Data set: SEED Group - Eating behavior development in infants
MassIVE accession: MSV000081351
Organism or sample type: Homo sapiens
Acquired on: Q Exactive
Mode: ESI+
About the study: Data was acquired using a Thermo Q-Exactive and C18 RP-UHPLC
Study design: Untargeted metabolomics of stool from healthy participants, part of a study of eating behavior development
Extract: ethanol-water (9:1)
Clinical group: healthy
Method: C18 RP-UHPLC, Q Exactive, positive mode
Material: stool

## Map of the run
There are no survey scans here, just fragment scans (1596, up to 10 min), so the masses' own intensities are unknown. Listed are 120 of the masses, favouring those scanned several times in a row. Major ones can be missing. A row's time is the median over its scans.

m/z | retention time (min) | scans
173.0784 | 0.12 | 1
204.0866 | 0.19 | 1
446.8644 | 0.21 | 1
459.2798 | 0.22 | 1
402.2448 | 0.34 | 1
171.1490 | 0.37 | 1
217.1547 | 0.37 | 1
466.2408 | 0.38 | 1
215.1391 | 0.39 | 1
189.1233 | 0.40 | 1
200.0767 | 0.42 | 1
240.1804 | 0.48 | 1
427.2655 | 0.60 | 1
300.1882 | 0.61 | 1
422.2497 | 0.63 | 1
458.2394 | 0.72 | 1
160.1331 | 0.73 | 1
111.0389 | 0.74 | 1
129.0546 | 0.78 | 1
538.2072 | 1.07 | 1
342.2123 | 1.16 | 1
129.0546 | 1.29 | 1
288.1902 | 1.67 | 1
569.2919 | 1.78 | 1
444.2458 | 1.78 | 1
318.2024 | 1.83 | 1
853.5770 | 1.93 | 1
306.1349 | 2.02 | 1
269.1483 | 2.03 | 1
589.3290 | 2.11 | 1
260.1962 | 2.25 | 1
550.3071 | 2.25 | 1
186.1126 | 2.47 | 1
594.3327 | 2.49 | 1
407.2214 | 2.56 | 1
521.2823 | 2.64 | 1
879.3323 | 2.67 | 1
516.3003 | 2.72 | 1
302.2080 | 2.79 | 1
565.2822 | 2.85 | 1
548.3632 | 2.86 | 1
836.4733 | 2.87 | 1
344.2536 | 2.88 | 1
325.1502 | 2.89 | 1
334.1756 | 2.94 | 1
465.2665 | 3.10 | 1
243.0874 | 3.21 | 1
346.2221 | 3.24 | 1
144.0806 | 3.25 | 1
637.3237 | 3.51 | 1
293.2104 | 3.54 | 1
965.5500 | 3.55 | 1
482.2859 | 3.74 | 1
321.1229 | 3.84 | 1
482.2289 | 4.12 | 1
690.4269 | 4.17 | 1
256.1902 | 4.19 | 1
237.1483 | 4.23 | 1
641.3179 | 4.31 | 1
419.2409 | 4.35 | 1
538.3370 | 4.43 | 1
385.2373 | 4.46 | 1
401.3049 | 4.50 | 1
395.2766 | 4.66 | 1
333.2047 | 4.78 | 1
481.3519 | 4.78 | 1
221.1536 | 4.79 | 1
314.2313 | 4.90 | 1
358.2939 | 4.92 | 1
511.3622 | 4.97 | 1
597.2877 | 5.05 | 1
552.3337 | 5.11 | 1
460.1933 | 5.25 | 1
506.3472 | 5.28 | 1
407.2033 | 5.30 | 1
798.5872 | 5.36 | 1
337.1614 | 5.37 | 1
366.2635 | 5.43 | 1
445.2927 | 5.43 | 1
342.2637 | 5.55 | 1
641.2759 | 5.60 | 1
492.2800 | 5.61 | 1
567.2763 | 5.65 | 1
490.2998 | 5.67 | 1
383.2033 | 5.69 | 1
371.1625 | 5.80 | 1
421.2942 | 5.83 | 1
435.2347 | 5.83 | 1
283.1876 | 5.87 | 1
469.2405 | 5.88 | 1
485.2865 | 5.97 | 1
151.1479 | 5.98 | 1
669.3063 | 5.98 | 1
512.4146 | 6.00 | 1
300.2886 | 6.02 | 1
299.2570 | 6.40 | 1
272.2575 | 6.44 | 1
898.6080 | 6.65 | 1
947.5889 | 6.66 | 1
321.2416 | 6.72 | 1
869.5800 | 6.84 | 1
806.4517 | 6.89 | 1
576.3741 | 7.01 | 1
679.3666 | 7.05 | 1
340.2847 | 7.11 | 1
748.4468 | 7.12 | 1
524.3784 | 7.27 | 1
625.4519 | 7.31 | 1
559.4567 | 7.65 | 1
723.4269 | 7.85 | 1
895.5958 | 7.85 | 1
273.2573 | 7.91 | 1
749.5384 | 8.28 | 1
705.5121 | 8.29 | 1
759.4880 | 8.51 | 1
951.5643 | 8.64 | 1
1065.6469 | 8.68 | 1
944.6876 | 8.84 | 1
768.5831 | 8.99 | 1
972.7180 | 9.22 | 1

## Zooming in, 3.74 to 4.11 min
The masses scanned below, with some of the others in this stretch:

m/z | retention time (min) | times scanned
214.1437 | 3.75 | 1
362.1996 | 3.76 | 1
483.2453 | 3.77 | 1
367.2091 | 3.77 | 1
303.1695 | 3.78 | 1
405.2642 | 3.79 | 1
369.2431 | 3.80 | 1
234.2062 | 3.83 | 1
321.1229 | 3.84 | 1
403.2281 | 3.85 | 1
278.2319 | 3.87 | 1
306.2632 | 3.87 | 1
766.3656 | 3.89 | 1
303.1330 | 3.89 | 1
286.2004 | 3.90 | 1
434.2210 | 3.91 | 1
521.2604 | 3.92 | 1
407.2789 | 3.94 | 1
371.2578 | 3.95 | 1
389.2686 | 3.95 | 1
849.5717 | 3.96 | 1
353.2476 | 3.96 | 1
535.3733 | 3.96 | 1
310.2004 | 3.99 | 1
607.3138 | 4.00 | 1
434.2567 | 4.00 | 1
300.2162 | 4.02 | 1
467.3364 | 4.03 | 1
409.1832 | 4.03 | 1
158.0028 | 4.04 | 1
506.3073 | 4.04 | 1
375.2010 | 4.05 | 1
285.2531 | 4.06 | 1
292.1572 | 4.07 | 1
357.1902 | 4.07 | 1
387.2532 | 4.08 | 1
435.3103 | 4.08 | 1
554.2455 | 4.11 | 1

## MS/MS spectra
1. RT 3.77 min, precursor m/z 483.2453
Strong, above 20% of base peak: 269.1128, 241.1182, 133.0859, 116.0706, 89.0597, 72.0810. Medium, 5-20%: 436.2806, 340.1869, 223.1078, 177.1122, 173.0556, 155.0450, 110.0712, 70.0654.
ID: Small ions: 173.0556 C6H9N2O4+, 155.0450 C6H7N2O3+, 116.0706 C5H10NO2+, 110.0712 C5H8N3+, 89.0597 C4H9O2+, 72.0810 C4H10N+, 70.0654 C4H8N+.

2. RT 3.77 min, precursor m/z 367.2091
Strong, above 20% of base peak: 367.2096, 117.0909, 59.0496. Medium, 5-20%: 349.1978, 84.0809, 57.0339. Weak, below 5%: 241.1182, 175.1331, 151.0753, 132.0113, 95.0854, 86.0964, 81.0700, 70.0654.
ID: Ion C18H32NaO6+, likely [M+Na]+ of C18H32O6; structure open. (p = 0.78).
Peak formulas, by exact mass: 367.2096: precursor; 349.1978: C18H30NaO5+ (H2O lost); 175.1331: C9H19O3+ (C9H13NaO3 lost); 117.0909: C6H13O2+; 59.0496: C3H7O+; 57.0339: C3H5O+

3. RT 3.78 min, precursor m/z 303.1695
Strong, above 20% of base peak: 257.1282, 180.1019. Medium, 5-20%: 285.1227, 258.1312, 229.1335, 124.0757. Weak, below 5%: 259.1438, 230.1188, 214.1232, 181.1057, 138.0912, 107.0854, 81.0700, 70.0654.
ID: Best ion formula, uncertain: C17H23N2O3+. (p = 0.75).
Peak formulas, by exact mass: 257.1282: C15H17N2O2+ (C2H6O lost); 229.1335: C14H17N2O+ (C3H6O2 lost); 180.1019: C10H14NO2+ (C7H9NO lost); 138.0912: C8H12NO+ (C9H11NO2 lost); 124.0757: C7H10NO+ (C10H13NO2 lost)

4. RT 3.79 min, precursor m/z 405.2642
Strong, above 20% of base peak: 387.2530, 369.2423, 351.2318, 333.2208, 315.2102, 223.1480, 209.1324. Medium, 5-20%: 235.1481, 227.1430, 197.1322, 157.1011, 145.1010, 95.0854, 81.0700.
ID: Ion C24H37O5+, likely [M+H]+ of C24H36O5; structure open. (p = 0.83). Likely class: Steroids and steroid derivatives.
Peak formulas, by exact mass: 387.2530: C24H35O4+ (H2O lost); 369.2423: C24H33O3+ (2 H2O lost); 351.2318: C24H31O2+ (3 H2O lost); 333.2208: C24H29O+; 315.2102: C24H27+; 227.1430: C16H19O+ (C8H18O4 lost); 209.1324: C16H17+; 197.1322: C15H17+; 157.1011: C12H13+; 145.1010: C11H13+; 95.0854: C7H11+; 81.0700: C6H9+
Possible structures for C24H36O5 [M+H]+ (probability): 12alpha-hydroxy-3,7-diketocholanic acid, CC(CCC(=O)O)C1CCC2C3C(=O)CC4CC(=O)CCC4(C)C3CC(O)C12C (0.15); 3alpha,12alpha-Dihydroxy-6-oxo-5beta-chol-7-en-24-oic Acid, CC(CCC(=O)O)C1CCC2C3=CC(=O)C4CC(O)CCC4(C)C3CC(O)C21C (0.09); 6,7-diketolithocholic acid, CC(CCC(=O)O)C1CCC2C3C(=O)C(=O)C4CC(O)CCC4(C)C3CCC12C (0.04); 3alpha-Hydroxy-1,7-dioxo-5beta-cholan-24-oic Acid, CC(CCC(=O)O)C1CCC2C3C(=O)CC4CC(O)CC(=O)C4(C)C3CCC12C (0.04); 2beta,3beta-Dihydroxy-6-oxo-5alpha-chol-7-en-24-oic acid, CC(CCC(=O)O)C1CCC2C3=CC(=O)C4CC(O)C(O)CC4(C)C3CCC21C (0.03); something else (0.65)

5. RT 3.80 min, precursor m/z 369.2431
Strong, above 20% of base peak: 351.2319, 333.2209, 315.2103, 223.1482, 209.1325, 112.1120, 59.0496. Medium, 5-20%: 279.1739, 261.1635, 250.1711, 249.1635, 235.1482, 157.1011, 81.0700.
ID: Appears at about the same time as scan 4, and together they fit one molecule, C24H36O5, as [M+H]+ there and [M+H-2H2O]+ here. That would make the ion C24H33O3+.
Peak formulas, by exact mass: 351.2319: C24H31O2+ (H2O lost); 333.2209: C24H29O+ (2 H2O lost); 315.2103: C24H27+ (3 H2O lost); 279.1739: C20H23O+ (C4H10O2 lost); 250.1711: C19H22+•; 249.1635: C19H21+ (C5H12O3 lost); 235.1482: C18H19+ (C6H14O3 lost); 223.1482: C17H19+ (C7H14O3 lost); 209.1325: C16H17+ (C8H16O3 lost); 157.1011: C12H13+; 81.0700: C6H9+; 59.0496: C3H7O+

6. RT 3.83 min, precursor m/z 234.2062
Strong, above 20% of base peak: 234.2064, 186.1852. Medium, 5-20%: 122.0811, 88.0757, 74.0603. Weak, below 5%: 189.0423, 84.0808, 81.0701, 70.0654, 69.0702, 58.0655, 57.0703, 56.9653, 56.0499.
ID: Composition C12H28NO3+; not identified further. (p = 0.99).
Peak formulas, by exact mass: 234.2064: precursor; 186.1852: C11H24NO+ (CH4O2 lost); 122.0811: C4H12NO3+ (C8H16 lost); 88.0757: C4H10NO+ (C8H18O2 lost); 84.0808: C5H10N+; 81.0701: C6H9+; 74.0603: C3H8NO+ (C9H20O2 lost); 70.0654: C4H8N+; 69.0702: C5H9+; 58.0655: C3H8N+ (C9H20O3 lost); 57.0703: C4H9+ (C8H19NO3 lost); 56.0499: C3H6N+

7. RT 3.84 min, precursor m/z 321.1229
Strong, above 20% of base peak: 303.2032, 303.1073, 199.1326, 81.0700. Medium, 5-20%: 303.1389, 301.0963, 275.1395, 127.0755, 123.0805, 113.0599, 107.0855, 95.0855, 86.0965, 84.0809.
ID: Small ions: 127.0755 C7H11O2+, 123.0805 C8H11O+, 113.0599 C6H9O2+, 107.0855 C8H11+, 95.0855 C7H11+, 86.0965 C5H12N+, 84.0809 C5H10N+, 81.0700 C6H9+.

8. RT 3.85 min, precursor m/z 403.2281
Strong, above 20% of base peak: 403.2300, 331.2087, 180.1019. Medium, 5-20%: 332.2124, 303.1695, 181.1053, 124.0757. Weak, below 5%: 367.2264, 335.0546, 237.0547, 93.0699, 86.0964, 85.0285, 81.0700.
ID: Best ion formula, uncertain: C18H36NaO8+. A better scan would help confirm this.

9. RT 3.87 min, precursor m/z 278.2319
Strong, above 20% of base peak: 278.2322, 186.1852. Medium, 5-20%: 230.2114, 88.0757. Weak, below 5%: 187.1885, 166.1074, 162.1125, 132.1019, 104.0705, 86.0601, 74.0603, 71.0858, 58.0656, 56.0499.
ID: Ion C14H32NO4+, likely [M+H]+ of C14H31NO4; structure open. (p = 0.91). Likely class: Organonitrogen compounds.
Peak formulas, by exact mass: 278.2322: precursor; 230.2114: C13H28NO2+ (CH4O2 lost); 186.1852: C11H24NO+ (C3H8O3 lost); 166.1074: C6H16NO4+ (C8H16 lost); 162.1125: C7H16NO3+ (C7H16O lost); 132.1019: C6H14NO2+ (C8H18O2 lost); 104.0705: C4H10NO2+ (C10H22O2 lost); 88.0757: C4H10NO+ (C10H22O3 lost); 86.0601: C4H8NO+; 74.0603: C3H8NO+; 71.0858: C5H11+; 58.0656: C3H8N+; 56.0499: C3H6N+
Possible structures for C14H31NO4 [M+H]+ (probability): CCCCCCCC[N+]([O-])(CCO)CCOCCO (in silico) (0.18); 3-[2,3-dihydroxypropyl(octyl)amino]propane-1,2-diol, CCCCCCCCN(CC(O)CO)CC(O)CO (0.04); something else (0.78)

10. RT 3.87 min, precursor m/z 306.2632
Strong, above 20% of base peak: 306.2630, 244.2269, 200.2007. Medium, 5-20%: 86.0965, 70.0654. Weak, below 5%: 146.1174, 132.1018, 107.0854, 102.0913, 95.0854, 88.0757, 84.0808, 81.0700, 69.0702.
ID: Composition C16H36NO4+; not identified further. (p = 0.99).
Peak formulas, by exact mass: 306.2630: precursor; 244.2269: C14H30NO2+ (C2H6O2 lost); 200.2007: C12H26NO+ (C4H10O3 lost); 146.1174: C7H16NO2+ (C9H20O2 lost); 132.1018: C6H14NO2+ (C10H22O2 lost); 107.0854: C8H11+; 102.0913: C5H12NO+; 95.0854: C7H11+; 88.0757: C4H10NO+; 86.0965: C5H12N+; 84.0808: C5H10N+; 81.0700: C6H9+; 70.0654: C4H8N+; 69.0702: C5H9+

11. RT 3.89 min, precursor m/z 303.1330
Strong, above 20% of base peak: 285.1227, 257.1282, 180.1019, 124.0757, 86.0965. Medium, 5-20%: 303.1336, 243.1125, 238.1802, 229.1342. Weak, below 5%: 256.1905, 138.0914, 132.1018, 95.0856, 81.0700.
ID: Ion C16H19N2O4+, likely [M+H]+ of C16H18N2O4; structure open. (p = 0.88).
Peak formulas, by exact mass: 303.1336: precursor; 285.1227: C16H17N2O3+ (H2O lost); 257.1282: C15H17N2O2+ (CH2O2 lost); 243.1125: C14H15N2O2+ (C2H4O2 lost); 229.1342: C14H17N2O+ (C2H2O3 lost); 180.1019: C10H14NO2+ (C6H5NO2 lost); 138.0914: C8H12NO+ (C8H7NO3 lost); 132.1018: C6H14NO2+ (C10H5NO2 lost); 124.0757: C7H10NO+ (C9H9NO3 lost); 86.0965: C5H12N+

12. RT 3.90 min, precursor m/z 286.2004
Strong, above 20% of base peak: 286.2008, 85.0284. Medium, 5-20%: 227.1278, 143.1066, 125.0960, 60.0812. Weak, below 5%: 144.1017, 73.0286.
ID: Composition C15H28NO4+; not identified further. (p = 1.00).
Peak formulas, by exact mass: 286.2008: precursor; 227.1278: C12H19O4+ (C3H9N lost); 143.1066: C8H15O2+ (C7H13NO2 lost); 125.0960: C8H13O+ (C7H15NO3 lost); 85.0284: C4H5O2+; 60.0812: C3H10N+

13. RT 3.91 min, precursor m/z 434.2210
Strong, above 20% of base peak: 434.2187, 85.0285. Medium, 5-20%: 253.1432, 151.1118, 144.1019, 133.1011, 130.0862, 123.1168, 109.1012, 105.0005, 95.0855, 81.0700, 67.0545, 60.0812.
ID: Small ions: 151.1118 C10H15O+, 144.1019 C7H14NO2+, 123.1168 C9H15+, 109.1012 C8H13+, 95.0855 C7H11+, 85.0285 C4H5O2+, 81.0700 C6H9+, 67.0545 C5H7+, 60.0812 C3H10N+. Ranked ion formulas (unconfirmed): C20H36NO7S+ 0.12.

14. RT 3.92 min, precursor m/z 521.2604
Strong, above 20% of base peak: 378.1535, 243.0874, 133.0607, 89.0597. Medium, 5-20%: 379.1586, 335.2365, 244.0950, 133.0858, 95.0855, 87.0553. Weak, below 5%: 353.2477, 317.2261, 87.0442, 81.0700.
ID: Small ions: 95.0855 C7H11+, 89.0597 C4H9O2+, 87.0553 C3H7N2O+.

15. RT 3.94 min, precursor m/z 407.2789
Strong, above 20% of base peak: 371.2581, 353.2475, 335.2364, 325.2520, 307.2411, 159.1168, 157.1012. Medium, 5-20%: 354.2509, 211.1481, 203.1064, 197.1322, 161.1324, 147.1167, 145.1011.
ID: 3-alpha-7-beta-12-keto, C24H38O5, [M+H]+, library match (level 2). SMILES CC(CCC(=O)O)C1CCC2C3C(O)CC4CC(O)CCC4(C)C3CC(=O)C12C.
Peak formulas, by exact mass: 371.2581: C24H35O3+ (2 H2O lost); 353.2475: C24H33O2+ (3 H2O lost); 335.2364: C24H31O+; 325.2520: C23H33O+; 307.2411: C23H31+; 211.1481: C16H19+; 197.1322: C15H17+; 161.1324: C12H17+; 159.1168: C12H15+; 157.1012: C12H13+; 147.1167: C11H15+; 145.1011: C11H13+

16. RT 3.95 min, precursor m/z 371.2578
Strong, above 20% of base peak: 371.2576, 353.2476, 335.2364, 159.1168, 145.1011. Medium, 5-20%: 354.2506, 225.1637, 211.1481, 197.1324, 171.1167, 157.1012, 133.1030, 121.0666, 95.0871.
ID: Comes out with scan 15, and together they fit one molecule, C24H38O5, as [M+H]+ there and [M+H-2H2O]+ here. That would make the ion C24H35O3+.
Peak formulas, by exact mass: 371.2576: precursor; 353.2476: C24H33O2+ (H2O lost); 335.2364: C24H31O+ (2 H2O lost); 225.1637: C17H21+ (C7H14O3 lost); 211.1481: C16H19+ (C8H16O3 lost); 197.1324: C15H17+ (C9H18O3 lost); 171.1167: C13H15+; 159.1168: C12H15+; 157.1012: C12H13+; 145.1011: C11H13+

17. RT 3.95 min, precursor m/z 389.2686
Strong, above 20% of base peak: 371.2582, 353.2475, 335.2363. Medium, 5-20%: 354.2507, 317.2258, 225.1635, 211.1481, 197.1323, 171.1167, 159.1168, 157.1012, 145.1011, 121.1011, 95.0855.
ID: Comes out with scan 15, and together they fit one molecule, C24H38O5, as [M+H]+ there and [M+H-H2O]+ here. That would make the ion C24H37O4+.
Peak formulas, by exact mass: 371.2582: C24H35O3+ (H2O lost); 353.2475: C24H33O2+ (2 H2O lost); 335.2363: C24H31O+ (3 H2O lost); 317.2258: C24H29+; 225.1635: C17H21+ (C7H16O4 lost); 211.1481: C16H19+ (C8H18O4 lost); 197.1323: C15H17+ (C9H20O4 lost); 171.1167: C13H15+; 159.1168: C12H15+; 157.1012: C12H13+; 145.1011: C11H13+; 95.0855: C7H11+

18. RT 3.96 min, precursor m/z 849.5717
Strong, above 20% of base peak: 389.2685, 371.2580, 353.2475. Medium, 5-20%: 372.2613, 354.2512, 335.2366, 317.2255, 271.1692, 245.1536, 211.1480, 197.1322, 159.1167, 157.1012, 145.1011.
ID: Composition C48H81O12+; not identified further. (p = 1.00).
Peak formulas, by exact mass: 389.2685: C24H37O4+; 371.2580: C24H35O3+; 353.2475: C24H33O2+; 335.2366: C24H31O+; 317.2255: C24H29+; 271.1692: C18H23O2+; 245.1536: C16H21O2+; 211.1480: C16H19+; 197.1322: C15H17+; 159.1167: C12H15+; 157.1012: C12H13+; 145.1011: C11H13+

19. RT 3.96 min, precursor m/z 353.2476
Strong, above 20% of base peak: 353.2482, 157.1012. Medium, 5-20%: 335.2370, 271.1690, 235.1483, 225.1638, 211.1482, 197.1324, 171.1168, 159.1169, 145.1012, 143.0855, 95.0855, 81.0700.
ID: Composition C24H33O2+; not identified further. Possibly formed in the source. (p = 0.99).
Peak formulas, by exact mass: 353.2482: precursor; 335.2370: C24H31O+ (H2O lost); 271.1690: C18H23O2+ (C6H10 lost); 235.1483: C18H19+ (C6H14O2 lost); 225.1638: C17H21+ (C7H12O2 lost); 211.1482: C16H19+ (C8H14O2 lost); 197.1324: C15H17+ (C9H16O2 lost); 171.1168: C13H15+ (C11H18O2 lost); 159.1169: C12H15+ (C12H18O2 lost); 157.1012: C12H13+ (C12H20O2 lost); 145.1012: C11H13+; 143.0855: C11H11+; 95.0855: C7H11+; 81.0700: C6H9+

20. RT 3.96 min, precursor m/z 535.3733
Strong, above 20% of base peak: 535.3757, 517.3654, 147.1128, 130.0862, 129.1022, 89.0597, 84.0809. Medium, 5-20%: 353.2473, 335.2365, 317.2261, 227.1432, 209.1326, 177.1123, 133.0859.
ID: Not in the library, but it fragments like Lys-bMCA (CC(CCC(=O)NC(CCCCN)C(=O)O)C1CCC2C3C(O)C(O)C4CC(O)CCC4(C)C3CCC12C) offset by -2.0157 = -H2. So [M+H]+ of C30H50N2O6. Treat the relationship as a lead only.
Peak formulas, by exact mass: 535.3757: precursor; 517.3654: C30H49N2O5+ (H2O lost); 227.1432: C16H19O+; 209.1326: C16H17+; 147.1128: C6H15N2O2+; 130.0862: C6H12NO2+; 129.1022: C6H13N2O+; 84.0809: C5H10N+

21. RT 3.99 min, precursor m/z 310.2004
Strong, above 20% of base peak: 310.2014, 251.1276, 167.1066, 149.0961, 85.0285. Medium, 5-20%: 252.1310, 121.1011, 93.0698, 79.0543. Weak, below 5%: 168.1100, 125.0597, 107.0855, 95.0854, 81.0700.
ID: Level 3: CAR 10:3 | C17H27NO4 | [M+H]+.
Peak formulas, by exact mass: 310.2014: precursor; 251.1276: C14H19O4+ (C3H9N lost); 167.1066: C10H15O2+ (C7H13NO2 lost); 149.0961: C10H13O+ (C7H15NO3 lost); 125.0597: C7H9O2+ (C10H19NO2 lost); 93.0698: C7H9+; 85.0285: C4H5O2+; 81.0700: C6H9+; 79.0543: C6H7+

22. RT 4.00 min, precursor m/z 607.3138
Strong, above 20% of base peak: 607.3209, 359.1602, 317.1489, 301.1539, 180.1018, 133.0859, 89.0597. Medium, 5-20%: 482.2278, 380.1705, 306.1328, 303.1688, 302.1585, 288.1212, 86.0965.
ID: Ion C33H43N4O7+, likely [M+H]+ of C33H42N4O7; structure open. (p = 0.78). Likely class: Tetrapyrroles and derivatives. A better scan would help confirm this.
Peak formulas, by exact mass: 482.2278: C26H32N3O6+ (C7H11NO lost); 380.1705: C19H26NO7+; 359.1602: C19H23N2O5+; 317.1489: C17H21N2O4+; 306.1328: C16H20NO5+; 303.1688: C17H23N2O3+; 301.1539: C17H21N2O3+; 180.1018: C10H14NO2+; 86.0965: C5H12N+

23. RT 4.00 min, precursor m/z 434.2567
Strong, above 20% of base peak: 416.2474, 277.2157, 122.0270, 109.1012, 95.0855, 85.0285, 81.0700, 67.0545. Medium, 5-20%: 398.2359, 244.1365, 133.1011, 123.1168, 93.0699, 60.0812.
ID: Ion C21H40NO6S+, likely [M+H]+ of C21H39NO6S; structure open. (p = 0.88).
Peak formulas, by exact mass: 416.2474: C21H38NO5S+ (H2O lost); 398.2359: C21H36NO4S+ (2 H2O lost); 277.2157: C18H29O2+; 244.1365: C12H22NO2S+ (C9H18O4 lost); 123.1168: C9H15+; 122.0270: C3H8NO2S+; 109.1012: C8H13+; 95.0855: C7H11+; 93.0699: C7H9+; 85.0285: C4H5O2+; 81.0700: C6H9+; 67.0545: C5H7+; 60.0812: C3H10N+

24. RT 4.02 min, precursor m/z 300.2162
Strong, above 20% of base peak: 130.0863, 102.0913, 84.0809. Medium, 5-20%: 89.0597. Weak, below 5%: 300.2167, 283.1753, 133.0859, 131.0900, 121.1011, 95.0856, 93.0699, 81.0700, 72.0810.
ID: Composition C16H30NO4+; not identified further. (p = 0.98).
Peak formulas, by exact mass: 300.2167: precursor; 130.0863: C6H12NO2+ (C10H18O2 lost); 102.0913: C5H12NO+ (C11H18O3 lost); 84.0809: C5H10N+

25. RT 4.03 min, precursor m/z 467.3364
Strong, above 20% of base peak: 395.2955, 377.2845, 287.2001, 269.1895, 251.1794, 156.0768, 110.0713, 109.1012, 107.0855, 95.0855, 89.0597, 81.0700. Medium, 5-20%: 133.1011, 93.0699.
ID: Small ions: 109.1012 C8H13+, 107.0855 C8H11+, 95.0855 C7H11+, 93.0699 C7H9+, 89.0597 C4H9O2+, 81.0700 C6H9+.

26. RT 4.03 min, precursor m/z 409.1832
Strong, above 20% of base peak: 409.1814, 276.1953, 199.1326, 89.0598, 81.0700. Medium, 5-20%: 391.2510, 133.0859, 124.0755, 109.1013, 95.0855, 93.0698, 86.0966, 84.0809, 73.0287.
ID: Small ions: 109.1013 C8H13+, 95.0855 C7H11+, 93.0698 C7H9+, 89.0598 C4H9O2+, 86.0966 C5H12N+, 84.0809 C5H10N+, 81.0700 C6H9+, 73.0287 C3H5O2+.

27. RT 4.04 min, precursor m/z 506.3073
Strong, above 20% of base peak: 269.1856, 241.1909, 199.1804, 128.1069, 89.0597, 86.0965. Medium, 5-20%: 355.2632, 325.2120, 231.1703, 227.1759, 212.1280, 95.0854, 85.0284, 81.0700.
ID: Best ion formula, uncertain: C23H44N3O9+. (p = 0.73).
Peak formulas, by exact mass: 355.2632: C22H33N3O+•; 325.2120: C17H29N2O4+ (C6H15NO5 lost); 269.1856: C14H25N2O3+; 241.1909: C13H25N2O2+; 231.1703: C11H23N2O3+; 227.1759: C12H23N2O2+; 212.1280: C11H18NO3+; 199.1804: C11H23N2O+; 128.1069: C7H14NO+; 95.0854: C7H11+; 89.0597: C4H9O2+; 86.0965: C5H12N+; 85.0284: C4H5O2+; 81.0700: C6H9+

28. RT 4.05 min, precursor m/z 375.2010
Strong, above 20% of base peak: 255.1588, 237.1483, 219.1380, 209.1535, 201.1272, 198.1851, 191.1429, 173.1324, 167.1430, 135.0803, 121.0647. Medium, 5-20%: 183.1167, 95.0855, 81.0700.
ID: Ion C18H31O8+, likely [M+H]+ of C18H30O8; structure open. (p = 0.81).
Peak formulas, by exact mass: 255.1588: C14H23O4+ (C4H8O4 lost); 237.1483: C14H21O3+ (C4H10O5 lost); 209.1535: C13H21O2+ (C5H10O6 lost); 201.1272: C14H17O+; 191.1429: C13H19O+ (C5H12O7 lost); 183.1167: C14H15+; 173.1324: C13H17+; 167.1430: C11H19O+; 135.0803: C9H11O+; 121.0647: C8H9O+; 95.0855: C7H11+; 81.0700: C6H9+

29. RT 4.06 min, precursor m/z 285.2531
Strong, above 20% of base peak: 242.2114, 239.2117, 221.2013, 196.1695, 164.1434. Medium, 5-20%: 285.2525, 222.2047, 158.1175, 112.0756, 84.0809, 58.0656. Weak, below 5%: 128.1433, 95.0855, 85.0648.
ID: Neutral losses: C2H6O to 239.2117. Small ions: 158.1175 C8H16NO2+, 112.0756 C6H10NO+, 84.0809 C5H10N+, 58.0656 C3H8N+. Ranked ion formulas (unconfirmed): C16H33N2O2+ 0.34.

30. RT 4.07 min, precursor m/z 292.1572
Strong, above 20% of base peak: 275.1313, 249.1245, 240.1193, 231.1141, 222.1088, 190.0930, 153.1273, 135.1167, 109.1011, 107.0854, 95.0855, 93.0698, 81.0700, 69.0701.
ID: Ion C13H26NO4S+, likely [M+H]+ of C13H25NO4S; structure open. A better scan would help confirm this. (p = 0.89).
Peak formulas, by exact mass: 275.1313: C13H23O4S+ (NH3 lost); 153.1273: C10H17O+ (C3H9NO3S lost); 135.1167: C10H15+; 109.1011: C8H13+ (C5H13NO4S lost); 107.0854: C8H11+; 95.0855: C7H11+ (C6H15NO4S lost); 93.0698: C7H9+; 81.0700: C6H9+; 69.0701: C5H9+
Possible structures for C13H25NO4S [M+H]+ (probability): CCCCCCCC(CC(=O)O)SCC(N)C(=O)O (in silico) (0.13); something else (0.87)

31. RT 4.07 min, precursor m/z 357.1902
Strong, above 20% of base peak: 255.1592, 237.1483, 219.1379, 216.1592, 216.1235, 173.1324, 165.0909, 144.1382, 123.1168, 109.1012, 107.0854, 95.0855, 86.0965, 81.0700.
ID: Small ions: 173.1324 C13H17+, 144.1382 C8H18NO+, 123.1168 C9H15+, 109.1012 C8H13+, 107.0854 C8H11+, 95.0855 C7H11+, 86.0965 C5H12N+, 81.0700 C6H9+.

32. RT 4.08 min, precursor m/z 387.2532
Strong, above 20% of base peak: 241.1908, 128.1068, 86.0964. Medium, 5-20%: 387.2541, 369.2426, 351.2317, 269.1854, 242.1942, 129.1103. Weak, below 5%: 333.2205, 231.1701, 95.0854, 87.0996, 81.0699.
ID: Neutral losses: 2 H2O to 351.2317. Small ions: 86.0964 C5H12N+.

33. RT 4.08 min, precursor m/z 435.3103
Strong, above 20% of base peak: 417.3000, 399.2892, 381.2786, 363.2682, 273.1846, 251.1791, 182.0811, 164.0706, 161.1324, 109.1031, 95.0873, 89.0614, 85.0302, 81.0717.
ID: Best ion formula, uncertain: C26H43O5+. A better scan would help confirm this. Much of the strong signal is not assigned to this ion.

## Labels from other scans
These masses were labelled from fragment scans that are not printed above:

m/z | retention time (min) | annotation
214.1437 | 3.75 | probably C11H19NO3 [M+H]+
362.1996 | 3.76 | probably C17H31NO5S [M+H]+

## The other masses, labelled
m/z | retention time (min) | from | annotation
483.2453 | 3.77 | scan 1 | unknown
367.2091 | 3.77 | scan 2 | probably C18H32O6 [M+Na]+
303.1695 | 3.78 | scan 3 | tentatively C17H23N2O3+
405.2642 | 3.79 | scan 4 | probably C24H36O5 [M+H]+
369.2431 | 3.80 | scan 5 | C24H33O3+
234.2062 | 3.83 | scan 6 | C12H28NO3+
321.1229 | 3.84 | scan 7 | unknown
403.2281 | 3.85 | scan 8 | tentatively C18H36NaO8+
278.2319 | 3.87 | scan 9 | probably C14H31NO4 [M+H]+
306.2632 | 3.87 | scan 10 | C16H36NO4+
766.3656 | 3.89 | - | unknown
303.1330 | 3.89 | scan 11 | probably C16H18N2O4 [M+H]+
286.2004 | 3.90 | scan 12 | C15H28NO4+
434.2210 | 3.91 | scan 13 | unknown
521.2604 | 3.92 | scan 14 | unknown
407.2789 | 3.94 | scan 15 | putatively 3-alpha-7-beta-12-keto, C24H38O5 [M+H]+
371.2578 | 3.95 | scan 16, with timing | probably [M+H-2H2O]+ of the molecule that gives 407.2789 (putatively 3-alpha-7-beta-12-keto)
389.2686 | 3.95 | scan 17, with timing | probably [M+H-H2O]+ of the molecule that gives 407.2789 (putatively 3-alpha-7-beta-12-keto)
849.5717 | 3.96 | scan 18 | C48H81O12+
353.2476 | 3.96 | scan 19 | C24H33O2+
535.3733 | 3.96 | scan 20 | probably C30H50N2O6 [M+H]+
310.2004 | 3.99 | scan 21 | CAR 10:3, C17H27NO4 [M+H]+
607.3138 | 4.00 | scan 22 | probably C33H42N4O7 [M+H]+
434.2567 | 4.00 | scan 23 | probably C21H39NO6S [M+H]+
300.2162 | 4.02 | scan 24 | C16H30NO4+
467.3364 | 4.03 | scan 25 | unknown
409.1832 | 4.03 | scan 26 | unknown
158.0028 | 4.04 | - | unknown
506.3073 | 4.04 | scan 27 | tentatively C23H44N3O9+
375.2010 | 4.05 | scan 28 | probably C18H30O8 [M+H]+
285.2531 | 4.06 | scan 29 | unknown
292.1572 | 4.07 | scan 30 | probably C13H25NO4S [M+H]+
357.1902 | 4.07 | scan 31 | unknown
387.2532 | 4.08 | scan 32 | unknown
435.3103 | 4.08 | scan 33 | tentatively C26H43O5+ (the spectrum may be mixed)
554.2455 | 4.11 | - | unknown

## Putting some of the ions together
- At 3.94 min, 3 masses probably come from one molecule, putatively 3-alpha-7-beta-12-keto (C24H38O5): 407.2789 [M+H]+, 389.2686 [M+H-H2O]+ and 371.2578 [M+H-2H2O]+.